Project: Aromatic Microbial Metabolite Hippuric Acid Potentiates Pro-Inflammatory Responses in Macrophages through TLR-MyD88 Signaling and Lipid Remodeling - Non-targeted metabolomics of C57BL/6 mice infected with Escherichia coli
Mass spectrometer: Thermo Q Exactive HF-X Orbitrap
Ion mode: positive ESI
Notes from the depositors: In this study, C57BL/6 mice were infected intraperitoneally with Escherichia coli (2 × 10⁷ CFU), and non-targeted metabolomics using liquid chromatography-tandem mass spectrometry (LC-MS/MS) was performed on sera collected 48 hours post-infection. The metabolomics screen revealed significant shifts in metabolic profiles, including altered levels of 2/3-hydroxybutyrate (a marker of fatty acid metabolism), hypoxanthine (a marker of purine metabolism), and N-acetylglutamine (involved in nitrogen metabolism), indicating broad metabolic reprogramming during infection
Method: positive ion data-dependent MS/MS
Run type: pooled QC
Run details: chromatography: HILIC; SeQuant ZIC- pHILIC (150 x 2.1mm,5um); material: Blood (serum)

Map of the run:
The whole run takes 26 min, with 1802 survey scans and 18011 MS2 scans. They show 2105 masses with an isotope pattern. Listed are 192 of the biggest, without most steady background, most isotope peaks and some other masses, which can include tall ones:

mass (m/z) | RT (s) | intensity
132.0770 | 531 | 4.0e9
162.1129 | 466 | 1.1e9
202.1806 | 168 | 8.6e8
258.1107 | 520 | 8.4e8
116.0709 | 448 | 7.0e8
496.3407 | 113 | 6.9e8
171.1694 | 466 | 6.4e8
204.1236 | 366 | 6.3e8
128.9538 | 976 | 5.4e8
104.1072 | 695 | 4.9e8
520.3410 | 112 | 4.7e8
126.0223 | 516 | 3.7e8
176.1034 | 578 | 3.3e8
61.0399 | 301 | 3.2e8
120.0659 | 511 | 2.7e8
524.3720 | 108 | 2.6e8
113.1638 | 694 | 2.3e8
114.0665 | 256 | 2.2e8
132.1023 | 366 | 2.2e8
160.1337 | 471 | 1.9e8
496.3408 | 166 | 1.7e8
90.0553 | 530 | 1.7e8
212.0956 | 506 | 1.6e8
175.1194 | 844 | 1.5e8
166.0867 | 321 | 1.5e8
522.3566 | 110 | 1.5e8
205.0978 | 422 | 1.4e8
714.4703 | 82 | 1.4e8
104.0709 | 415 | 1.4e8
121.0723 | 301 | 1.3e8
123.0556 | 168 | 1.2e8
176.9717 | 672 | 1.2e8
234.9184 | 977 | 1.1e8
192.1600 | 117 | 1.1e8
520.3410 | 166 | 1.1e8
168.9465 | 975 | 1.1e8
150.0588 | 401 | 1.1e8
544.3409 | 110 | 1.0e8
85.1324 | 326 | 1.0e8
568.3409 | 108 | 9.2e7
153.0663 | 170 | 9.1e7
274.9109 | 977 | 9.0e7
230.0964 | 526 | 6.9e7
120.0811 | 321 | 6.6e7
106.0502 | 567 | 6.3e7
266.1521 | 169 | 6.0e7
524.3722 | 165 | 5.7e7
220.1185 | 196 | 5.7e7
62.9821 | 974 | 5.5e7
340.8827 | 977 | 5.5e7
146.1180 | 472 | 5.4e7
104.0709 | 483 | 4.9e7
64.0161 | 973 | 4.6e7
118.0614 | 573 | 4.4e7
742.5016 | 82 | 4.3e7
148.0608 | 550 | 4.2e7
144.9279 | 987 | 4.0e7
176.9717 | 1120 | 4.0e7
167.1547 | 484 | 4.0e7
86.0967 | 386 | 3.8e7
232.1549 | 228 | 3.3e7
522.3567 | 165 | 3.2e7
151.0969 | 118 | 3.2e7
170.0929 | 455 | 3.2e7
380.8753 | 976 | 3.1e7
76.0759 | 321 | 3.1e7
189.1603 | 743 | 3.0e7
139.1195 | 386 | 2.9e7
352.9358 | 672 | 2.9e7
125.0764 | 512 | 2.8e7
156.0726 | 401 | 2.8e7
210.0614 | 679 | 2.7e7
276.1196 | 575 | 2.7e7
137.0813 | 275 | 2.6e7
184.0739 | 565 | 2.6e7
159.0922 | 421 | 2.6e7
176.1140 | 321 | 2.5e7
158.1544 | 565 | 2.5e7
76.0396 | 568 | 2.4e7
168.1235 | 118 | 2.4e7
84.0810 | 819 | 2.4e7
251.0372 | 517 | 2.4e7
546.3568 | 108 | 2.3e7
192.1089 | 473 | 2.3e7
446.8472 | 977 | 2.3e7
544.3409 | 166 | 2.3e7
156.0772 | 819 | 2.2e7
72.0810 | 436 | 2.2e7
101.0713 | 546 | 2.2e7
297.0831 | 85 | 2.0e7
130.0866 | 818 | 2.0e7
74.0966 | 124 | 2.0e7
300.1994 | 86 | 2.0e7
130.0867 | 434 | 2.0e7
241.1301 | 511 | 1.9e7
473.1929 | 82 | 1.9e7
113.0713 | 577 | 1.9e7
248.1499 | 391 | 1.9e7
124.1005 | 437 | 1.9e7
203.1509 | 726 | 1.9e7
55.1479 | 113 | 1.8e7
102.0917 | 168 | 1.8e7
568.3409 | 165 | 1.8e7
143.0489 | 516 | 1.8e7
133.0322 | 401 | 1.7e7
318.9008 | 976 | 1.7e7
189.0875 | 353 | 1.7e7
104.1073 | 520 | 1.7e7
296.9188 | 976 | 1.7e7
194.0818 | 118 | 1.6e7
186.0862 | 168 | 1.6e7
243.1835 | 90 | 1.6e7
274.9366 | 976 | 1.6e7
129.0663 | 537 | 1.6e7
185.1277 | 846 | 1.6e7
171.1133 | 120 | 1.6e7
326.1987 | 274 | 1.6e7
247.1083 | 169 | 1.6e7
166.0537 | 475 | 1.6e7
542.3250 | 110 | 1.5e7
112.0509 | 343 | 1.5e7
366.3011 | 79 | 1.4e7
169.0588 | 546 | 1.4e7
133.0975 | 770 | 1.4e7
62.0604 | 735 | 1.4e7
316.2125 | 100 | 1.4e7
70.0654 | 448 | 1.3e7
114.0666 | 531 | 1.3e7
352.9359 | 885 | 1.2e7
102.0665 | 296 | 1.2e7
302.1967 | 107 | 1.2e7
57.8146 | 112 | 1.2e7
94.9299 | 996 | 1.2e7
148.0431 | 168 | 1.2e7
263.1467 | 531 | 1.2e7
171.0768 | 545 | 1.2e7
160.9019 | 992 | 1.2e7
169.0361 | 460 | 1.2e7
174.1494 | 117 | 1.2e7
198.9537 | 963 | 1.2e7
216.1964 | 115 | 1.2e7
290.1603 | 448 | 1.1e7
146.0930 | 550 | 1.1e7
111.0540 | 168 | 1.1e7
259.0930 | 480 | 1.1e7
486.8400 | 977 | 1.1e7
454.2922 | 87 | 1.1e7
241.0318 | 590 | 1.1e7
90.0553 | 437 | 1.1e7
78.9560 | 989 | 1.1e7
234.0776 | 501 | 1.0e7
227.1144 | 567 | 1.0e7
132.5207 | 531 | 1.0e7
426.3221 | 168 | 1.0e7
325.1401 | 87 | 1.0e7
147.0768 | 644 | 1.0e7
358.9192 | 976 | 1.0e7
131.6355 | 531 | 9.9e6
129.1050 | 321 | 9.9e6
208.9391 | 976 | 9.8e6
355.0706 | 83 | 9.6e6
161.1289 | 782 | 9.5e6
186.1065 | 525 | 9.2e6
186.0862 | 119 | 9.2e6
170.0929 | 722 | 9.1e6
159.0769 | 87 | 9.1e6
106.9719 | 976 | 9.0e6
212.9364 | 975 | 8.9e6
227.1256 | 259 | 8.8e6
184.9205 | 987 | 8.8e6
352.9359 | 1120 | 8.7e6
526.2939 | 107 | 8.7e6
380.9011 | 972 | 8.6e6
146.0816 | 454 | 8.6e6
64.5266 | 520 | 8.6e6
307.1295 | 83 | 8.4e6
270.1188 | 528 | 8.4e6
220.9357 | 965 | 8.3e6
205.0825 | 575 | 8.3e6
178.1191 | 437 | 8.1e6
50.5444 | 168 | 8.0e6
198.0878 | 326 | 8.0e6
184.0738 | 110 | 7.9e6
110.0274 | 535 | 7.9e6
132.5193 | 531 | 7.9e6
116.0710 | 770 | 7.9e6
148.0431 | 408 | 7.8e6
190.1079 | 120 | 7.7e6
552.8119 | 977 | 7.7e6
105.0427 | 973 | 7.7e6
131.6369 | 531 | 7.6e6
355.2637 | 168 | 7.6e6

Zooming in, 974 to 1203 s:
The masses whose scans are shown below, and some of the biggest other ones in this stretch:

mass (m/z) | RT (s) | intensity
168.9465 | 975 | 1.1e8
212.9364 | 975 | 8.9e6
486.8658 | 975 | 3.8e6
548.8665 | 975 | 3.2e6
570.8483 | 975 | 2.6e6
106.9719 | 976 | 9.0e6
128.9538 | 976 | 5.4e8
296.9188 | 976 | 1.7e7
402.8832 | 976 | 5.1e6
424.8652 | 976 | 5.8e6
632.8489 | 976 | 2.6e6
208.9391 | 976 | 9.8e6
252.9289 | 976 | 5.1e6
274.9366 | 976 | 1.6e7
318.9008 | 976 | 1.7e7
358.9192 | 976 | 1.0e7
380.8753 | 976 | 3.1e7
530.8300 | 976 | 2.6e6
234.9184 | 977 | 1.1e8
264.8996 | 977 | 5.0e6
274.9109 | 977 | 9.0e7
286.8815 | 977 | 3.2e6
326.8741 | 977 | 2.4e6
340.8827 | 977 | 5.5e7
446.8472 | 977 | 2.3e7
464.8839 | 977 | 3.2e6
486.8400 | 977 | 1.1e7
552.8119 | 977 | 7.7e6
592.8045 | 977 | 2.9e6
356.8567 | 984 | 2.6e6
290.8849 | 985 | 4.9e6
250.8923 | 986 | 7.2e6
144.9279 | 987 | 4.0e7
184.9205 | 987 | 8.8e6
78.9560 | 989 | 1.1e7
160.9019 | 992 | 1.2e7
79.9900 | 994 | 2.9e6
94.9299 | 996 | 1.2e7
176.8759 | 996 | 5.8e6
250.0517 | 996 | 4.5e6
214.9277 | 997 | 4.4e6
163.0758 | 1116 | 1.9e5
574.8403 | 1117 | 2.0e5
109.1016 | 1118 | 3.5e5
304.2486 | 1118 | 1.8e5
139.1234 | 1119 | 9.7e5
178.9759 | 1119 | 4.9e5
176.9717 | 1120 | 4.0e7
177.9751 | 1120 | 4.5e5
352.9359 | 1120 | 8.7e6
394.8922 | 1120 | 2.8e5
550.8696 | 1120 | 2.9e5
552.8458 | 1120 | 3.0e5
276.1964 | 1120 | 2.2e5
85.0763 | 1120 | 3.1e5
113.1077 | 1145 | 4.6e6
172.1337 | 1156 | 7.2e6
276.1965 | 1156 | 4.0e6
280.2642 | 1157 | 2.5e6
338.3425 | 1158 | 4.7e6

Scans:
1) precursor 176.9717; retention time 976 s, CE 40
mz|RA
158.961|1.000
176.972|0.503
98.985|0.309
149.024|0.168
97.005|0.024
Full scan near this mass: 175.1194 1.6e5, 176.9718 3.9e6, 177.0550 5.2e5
Tentatively Medronic acid, O=P(O)(O)CP(=O)(O)O or a related isomer (CH6O6P2, [M+H]+). Estimated probability 0.52. Class: Organic phosphonic acids and derivatives.
Structure candidates for CH6O6P2 [M+H]+, most likely first: Medronic acid, O=P(O)(O)CP(=O)(O)O 0.48; none of these 0.52
Peaks: 158.961 CH5O5P2+ (loss of H2O); 176.972 CH7O6P2+ (precursor)

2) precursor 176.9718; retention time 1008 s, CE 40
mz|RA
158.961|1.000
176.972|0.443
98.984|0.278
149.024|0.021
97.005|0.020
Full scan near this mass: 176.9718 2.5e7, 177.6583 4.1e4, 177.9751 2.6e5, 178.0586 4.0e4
Tentatively Medronic acid, O=P(O)(O)CP(=O)(O)O or a related isomer (CH6O6P2, [M+H]+). Estimated probability 0.53.
Structure candidates for CH6O6P2 [M+H]+, most likely first: Medronic acid, O=P(O)(O)CP(=O)(O)O 0.47; none of these 0.53
Peaks: 158.961 CH5O5P2+ (loss of H2O); 176.972 CH7O6P2+ (precursor)

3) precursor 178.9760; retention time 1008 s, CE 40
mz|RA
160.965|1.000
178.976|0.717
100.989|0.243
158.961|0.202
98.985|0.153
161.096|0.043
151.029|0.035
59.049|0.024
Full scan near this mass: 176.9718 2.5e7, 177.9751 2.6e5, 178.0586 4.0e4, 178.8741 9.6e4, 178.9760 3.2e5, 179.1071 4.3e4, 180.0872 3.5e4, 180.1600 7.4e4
Reads as inorganic or metal-containing ion. Estimated probability 0.80.

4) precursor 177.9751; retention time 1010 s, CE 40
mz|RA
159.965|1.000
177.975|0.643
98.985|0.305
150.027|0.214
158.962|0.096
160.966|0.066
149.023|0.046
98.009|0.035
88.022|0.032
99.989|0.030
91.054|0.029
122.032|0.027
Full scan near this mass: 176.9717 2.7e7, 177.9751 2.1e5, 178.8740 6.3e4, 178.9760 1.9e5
Ion formula CH7O6P2+; adduct and structure open. The selected precursor is its M+1 isotope peak.

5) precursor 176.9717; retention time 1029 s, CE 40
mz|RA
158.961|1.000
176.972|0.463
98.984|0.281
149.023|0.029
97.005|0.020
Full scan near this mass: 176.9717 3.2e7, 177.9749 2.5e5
Tentatively Medronic acid, O=P(O)(O)CP(=O)(O)O or a related isomer (CH6O6P2, [M+H]+). Estimated probability 0.53.
Structure candidates for CH6O6P2 [M+H]+, most likely first: Medronic acid, O=P(O)(O)CP(=O)(O)O 0.47; none of these 0.53
Peaks: 158.961 CH5O5P2+ (loss of H2O); 176.972 CH7O6P2+ (precursor)

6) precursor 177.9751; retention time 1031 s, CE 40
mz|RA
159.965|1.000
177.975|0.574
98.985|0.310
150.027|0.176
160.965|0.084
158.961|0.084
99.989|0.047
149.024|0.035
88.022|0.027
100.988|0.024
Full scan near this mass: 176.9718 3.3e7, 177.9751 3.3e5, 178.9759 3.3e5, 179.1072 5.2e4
Ion formula CH7O6P2+; adduct and structure open. The selected precursor is its M+1 isotope peak.

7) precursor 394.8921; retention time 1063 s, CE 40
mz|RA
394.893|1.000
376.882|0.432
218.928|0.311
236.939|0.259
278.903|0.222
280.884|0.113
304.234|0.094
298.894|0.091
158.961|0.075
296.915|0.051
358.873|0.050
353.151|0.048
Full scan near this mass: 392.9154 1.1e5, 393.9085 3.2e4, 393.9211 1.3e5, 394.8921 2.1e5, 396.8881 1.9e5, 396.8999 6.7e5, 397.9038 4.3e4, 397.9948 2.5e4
Reads as inorganic or metal-containing ion. Estimated probability 0.80.

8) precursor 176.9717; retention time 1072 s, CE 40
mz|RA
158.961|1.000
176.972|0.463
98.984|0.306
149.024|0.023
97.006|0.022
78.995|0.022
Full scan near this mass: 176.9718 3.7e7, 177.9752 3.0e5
Tentatively Medronic acid, O=P(O)(O)CP(=O)(O)O or a related isomer (CH6O6P2, [M+H]+). Estimated probability 0.53. Class: Organic phosphonic acids and derivatives.
Structure candidates for CH6O6P2 [M+H]+, most likely first: Medronic acid, O=P(O)(O)CP(=O)(O)O 0.47; none of these 0.53
Peaks: 158.961 CH5O5P2+ (loss of H2O); 176.972 CH7O6P2+ (precursor)

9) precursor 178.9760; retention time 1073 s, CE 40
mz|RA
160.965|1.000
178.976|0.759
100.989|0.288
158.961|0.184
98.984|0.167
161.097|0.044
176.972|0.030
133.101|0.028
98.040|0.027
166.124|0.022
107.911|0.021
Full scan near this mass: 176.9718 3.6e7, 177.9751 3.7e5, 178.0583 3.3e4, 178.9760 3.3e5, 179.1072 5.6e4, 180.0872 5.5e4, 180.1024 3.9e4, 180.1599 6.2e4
Reads as inorganic or metal-containing ion. Estimated probability 0.80.

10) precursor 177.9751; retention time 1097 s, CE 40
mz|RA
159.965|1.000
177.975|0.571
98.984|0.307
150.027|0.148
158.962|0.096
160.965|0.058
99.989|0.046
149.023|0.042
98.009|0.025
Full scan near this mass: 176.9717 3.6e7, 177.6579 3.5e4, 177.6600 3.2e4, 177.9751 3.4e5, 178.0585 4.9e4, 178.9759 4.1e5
Ion formula CH7O6P2+; adduct and structure open. The selected precursor is its M+1 isotope peak.

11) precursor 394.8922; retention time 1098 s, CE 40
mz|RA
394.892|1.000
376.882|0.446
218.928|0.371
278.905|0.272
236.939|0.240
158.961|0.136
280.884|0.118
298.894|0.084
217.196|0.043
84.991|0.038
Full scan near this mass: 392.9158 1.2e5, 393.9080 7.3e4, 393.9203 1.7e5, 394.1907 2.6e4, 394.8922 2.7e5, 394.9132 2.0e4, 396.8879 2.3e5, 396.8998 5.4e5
Reads as inorganic or metal-containing ion. Estimated probability 0.80.

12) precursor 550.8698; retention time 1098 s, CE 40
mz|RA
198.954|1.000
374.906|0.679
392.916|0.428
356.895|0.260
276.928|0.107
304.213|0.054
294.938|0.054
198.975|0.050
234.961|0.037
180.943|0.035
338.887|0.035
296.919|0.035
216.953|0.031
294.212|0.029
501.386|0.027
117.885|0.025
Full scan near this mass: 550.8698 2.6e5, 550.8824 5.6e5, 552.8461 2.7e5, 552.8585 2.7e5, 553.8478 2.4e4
Reads as inorganic or metal-containing ion. Estimated probability 0.80. The spectrum may be mixed.

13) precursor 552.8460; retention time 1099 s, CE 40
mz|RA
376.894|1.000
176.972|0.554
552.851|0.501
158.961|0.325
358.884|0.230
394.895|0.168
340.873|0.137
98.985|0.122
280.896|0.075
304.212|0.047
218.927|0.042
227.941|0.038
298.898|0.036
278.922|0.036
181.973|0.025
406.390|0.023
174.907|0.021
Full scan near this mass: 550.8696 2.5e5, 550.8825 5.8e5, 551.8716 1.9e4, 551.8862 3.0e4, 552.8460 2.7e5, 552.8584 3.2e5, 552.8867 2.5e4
Reads as inorganic or metal-containing ion. Estimated probability 0.80. The spectrum may be mixed.

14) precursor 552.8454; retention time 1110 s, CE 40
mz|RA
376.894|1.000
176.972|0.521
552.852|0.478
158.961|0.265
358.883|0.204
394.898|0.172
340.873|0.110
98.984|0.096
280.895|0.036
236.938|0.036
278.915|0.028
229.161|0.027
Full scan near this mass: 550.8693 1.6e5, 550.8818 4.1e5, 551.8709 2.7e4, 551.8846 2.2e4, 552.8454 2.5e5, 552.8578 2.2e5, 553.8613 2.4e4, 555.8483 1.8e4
Reads as inorganic or metal-containing ion. Estimated probability 0.80.

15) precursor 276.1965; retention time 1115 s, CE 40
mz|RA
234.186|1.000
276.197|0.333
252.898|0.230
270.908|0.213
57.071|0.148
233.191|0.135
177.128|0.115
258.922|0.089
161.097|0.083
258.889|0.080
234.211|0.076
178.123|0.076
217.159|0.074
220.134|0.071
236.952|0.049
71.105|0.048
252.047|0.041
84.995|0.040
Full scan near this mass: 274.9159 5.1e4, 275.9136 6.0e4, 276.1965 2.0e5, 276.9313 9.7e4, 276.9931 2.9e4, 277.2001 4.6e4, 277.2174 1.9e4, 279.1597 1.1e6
Ion formula C17H26NO2+; adduct and structure open. Estimated probability 0.93.
Structure candidates for C17H25NO2 [M+H]+, most likely first: CC(C)(C)c1cc(C2CC(=O)N2)cc(C(C)(C)C)c1O (in silico) 0.10; 3-(3,5-ditert-butyl-2-hydroxyphenyl)prop-2-enamide, CC(C)(C)c1cc(C=CC(N)=O)c(O)c(C(C)(C)C)c1 0.03; none of these 0.87
Peaks: 57.071 C4H9+; 161.097 C11H13O+; 177.128 C12H17O+ (loss of C5H9NO); 178.123 C11H16NO+ (loss of C6H10O); 217.159 C15H21O+ (loss of C2H5NO); 220.134 C13H18NO2+ (loss of C4H8); 233.191 C16H25O+ (loss of HNCO); 234.186 C15H24NO+ (loss of C2H2O); 276.197 C17H26NO2+ (precursor)

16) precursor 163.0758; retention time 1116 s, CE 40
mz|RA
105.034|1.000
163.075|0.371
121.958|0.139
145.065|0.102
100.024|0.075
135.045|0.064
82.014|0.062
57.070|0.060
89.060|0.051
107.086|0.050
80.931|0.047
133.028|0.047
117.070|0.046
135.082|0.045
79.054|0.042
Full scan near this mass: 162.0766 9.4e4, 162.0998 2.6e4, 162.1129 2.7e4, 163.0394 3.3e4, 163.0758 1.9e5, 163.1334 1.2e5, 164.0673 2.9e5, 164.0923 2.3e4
Ion formula C10H11O2+; adduct and structure open. Estimated probability 0.98.
Peaks: 79.054 C6H7+ (loss of C4H4O2); 105.034 C7H5O+ (loss of C3H6O); 107.086 C8H11+ (loss of C2O2); 117.070 C9H9+ (loss of CH2O2); 133.028 C8H5O2+ (loss of C2H6); 135.045 C8H7O2+ (loss of C2H4); 135.082 C9H11O+ (loss of CO); 145.065 C10H9O+ (loss of H2O); 163.075 C10H11O2+ (precursor)

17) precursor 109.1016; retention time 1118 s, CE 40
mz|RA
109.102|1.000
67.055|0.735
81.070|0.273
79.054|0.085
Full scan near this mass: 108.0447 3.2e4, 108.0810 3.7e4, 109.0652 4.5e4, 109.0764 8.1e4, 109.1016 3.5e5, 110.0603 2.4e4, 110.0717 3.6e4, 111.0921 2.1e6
Ion formula C8H13+; adduct and structure open. Estimated probability 1.00.
Peaks: 67.055 C5H7+ (loss of C3H6); 79.054 C6H7+ (loss of C2H6); 81.070 C6H9+ (loss of C2H4); 109.102 C8H13+ (precursor)

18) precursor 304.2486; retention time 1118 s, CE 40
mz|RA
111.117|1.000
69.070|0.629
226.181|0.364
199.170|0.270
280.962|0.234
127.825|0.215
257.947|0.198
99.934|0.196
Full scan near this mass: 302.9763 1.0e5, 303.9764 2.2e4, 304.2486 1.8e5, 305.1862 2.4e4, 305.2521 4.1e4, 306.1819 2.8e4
Ion formula C16H34NO4+; adduct and structure open. Estimated probability 1.00.
Peaks: 69.070 C5H9+; 111.117 C8H15+; 199.170 C12H23O2+; 226.181 C13H24NO2+

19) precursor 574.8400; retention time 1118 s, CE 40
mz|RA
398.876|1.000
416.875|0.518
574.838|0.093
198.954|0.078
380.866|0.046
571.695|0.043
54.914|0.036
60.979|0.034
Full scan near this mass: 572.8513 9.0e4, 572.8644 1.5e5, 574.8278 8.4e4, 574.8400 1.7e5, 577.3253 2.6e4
Reads as inorganic or metal-containing ion. Estimated probability 0.65.

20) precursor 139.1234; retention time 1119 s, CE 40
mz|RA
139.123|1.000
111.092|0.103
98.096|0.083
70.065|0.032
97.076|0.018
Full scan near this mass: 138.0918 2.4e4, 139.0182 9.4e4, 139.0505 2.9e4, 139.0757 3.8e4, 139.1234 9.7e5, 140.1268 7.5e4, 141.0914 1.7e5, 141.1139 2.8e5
Ion formula C8H15N2+; adduct and structure open. Estimated probability 1.00.
Peaks: 70.065 C4H8N+ (loss of C4H7N); 97.076 C5H9N2+ (loss of C3H6); 98.096 C6H12N+ (loss of C2H3N); 111.092 C6H11N2+ (loss of C2H4); 139.123 C8H15N2+ (precursor)

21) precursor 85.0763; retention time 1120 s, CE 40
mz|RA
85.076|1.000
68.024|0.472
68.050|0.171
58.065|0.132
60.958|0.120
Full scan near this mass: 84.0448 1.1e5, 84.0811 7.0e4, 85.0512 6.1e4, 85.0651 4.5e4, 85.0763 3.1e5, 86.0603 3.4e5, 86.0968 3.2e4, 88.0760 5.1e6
Likely formula C4H8N2 ([M+H]+, ion C4H9N2+).

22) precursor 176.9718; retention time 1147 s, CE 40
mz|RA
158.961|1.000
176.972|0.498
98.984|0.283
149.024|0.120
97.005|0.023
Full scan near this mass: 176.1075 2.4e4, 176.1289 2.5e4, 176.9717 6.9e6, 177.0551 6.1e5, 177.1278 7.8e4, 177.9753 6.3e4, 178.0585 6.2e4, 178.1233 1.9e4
Tentatively Medronic acid, O=P(O)(O)CP(=O)(O)O or a related isomer (CH6O6P2, [M+H]+). Estimated probability 0.52. Class: Organic phosphonic acids and derivatives.
Structure candidates for CH6O6P2 [M+H]+, most likely first: Medronic acid, O=P(O)(O)CP(=O)(O)O 0.48; none of these 0.52
Peaks: 158.961 CH5O5P2+ (loss of H2O); 176.972 CH7O6P2+ (precursor)

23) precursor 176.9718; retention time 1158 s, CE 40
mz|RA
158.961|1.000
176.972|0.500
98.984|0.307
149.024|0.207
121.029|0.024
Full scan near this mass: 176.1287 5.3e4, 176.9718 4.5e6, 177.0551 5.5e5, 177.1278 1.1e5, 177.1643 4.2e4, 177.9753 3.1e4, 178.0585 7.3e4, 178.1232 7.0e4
Tentatively Medronic acid, O=P(O)(O)CP(=O)(O)O or a related isomer (CH6O6P2, [M+H]+). Estimated probability 0.52. Class: Organic phosphonic acids and derivatives.
Structure candidates for CH6O6P2 [M+H]+, most likely first: Medronic acid, O=P(O)(O)CP(=O)(O)O 0.48; none of these 0.52
Peaks: 158.961 CH5O5P2+ (loss of H2O); 176.972 CH7O6P2+ (precursor)

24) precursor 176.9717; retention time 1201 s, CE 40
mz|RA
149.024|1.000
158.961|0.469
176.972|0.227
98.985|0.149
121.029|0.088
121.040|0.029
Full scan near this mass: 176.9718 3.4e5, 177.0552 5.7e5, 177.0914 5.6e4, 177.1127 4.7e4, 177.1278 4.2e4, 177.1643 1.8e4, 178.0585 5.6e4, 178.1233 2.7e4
Tentative composition CH7O6P2+. This ion alone may not settle the call. Much of the strong signal is not assigned to this ion. The spectrum may be mixed.

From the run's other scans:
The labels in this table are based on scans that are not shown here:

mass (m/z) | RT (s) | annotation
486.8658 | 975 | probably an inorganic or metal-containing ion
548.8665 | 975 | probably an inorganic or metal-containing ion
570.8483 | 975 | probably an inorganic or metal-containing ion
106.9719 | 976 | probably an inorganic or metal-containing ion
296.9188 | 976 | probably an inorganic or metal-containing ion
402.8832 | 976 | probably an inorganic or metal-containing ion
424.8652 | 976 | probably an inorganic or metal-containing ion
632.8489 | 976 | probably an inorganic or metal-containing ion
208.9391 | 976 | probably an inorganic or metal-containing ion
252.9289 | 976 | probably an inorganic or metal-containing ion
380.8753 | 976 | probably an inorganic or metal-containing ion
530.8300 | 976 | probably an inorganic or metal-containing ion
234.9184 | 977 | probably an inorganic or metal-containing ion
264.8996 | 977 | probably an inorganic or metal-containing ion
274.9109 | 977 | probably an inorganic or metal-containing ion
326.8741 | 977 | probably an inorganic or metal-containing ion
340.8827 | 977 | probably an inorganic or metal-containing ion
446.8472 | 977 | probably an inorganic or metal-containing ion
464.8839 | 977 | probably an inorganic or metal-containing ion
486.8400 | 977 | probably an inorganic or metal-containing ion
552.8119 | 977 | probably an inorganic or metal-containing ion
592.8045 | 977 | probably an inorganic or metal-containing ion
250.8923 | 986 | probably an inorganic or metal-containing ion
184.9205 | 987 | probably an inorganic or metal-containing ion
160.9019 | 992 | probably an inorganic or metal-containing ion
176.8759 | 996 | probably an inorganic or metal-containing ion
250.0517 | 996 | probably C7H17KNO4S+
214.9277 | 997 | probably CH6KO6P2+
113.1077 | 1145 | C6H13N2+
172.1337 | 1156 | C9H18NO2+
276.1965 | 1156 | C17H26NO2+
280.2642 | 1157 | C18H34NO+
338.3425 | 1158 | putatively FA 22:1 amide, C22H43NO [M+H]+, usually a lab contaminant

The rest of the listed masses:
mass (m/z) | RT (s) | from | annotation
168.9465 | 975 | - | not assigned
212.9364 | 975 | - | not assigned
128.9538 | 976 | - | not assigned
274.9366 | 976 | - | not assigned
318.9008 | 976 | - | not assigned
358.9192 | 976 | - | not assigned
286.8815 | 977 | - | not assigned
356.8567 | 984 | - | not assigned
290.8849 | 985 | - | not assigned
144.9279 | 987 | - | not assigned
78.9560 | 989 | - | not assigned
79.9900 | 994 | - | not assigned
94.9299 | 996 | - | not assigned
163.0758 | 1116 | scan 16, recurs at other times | C10H11O2+ (perhaps background, or a peak's tail)
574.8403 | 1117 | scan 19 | probably an inorganic or metal-containing ion
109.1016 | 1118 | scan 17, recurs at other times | C8H13+ (perhaps background, or a peak's tail)
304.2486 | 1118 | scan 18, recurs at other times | C16H34NO4+ (perhaps background, or a peak's tail)
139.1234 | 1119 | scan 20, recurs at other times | C8H15N2+ (perhaps background, or a peak's tail)
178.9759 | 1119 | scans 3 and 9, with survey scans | probably an isotope peak of 176.9717
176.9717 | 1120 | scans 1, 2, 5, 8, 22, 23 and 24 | tentatively Medronic acid or an isomer, CH6O6P2 [M+H]+
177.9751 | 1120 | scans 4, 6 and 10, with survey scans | probably an isotope peak of 176.9717
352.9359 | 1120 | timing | probably [2M+H]+ of the molecule that gives 176.9717 (tentatively Medronic acid or an isomer)
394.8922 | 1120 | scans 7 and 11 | probably an inorganic or metal-containing ion
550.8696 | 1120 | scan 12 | probably an inorganic or metal-containing ion
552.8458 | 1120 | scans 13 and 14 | probably an inorganic or metal-containing ion
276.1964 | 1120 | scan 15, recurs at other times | C17H26NO2+ (perhaps background, or a peak's tail)
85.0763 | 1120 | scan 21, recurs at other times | probably C4H8N2 [M+H]+ (perhaps background, or a peak's tail)

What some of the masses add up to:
- At 1120 s, 2 masses probably come from one molecule, tentatively Medronic acid or an isomer (CH6O6P2): 176.9717 [M+H]+ and 352.9359 [2M+H]+.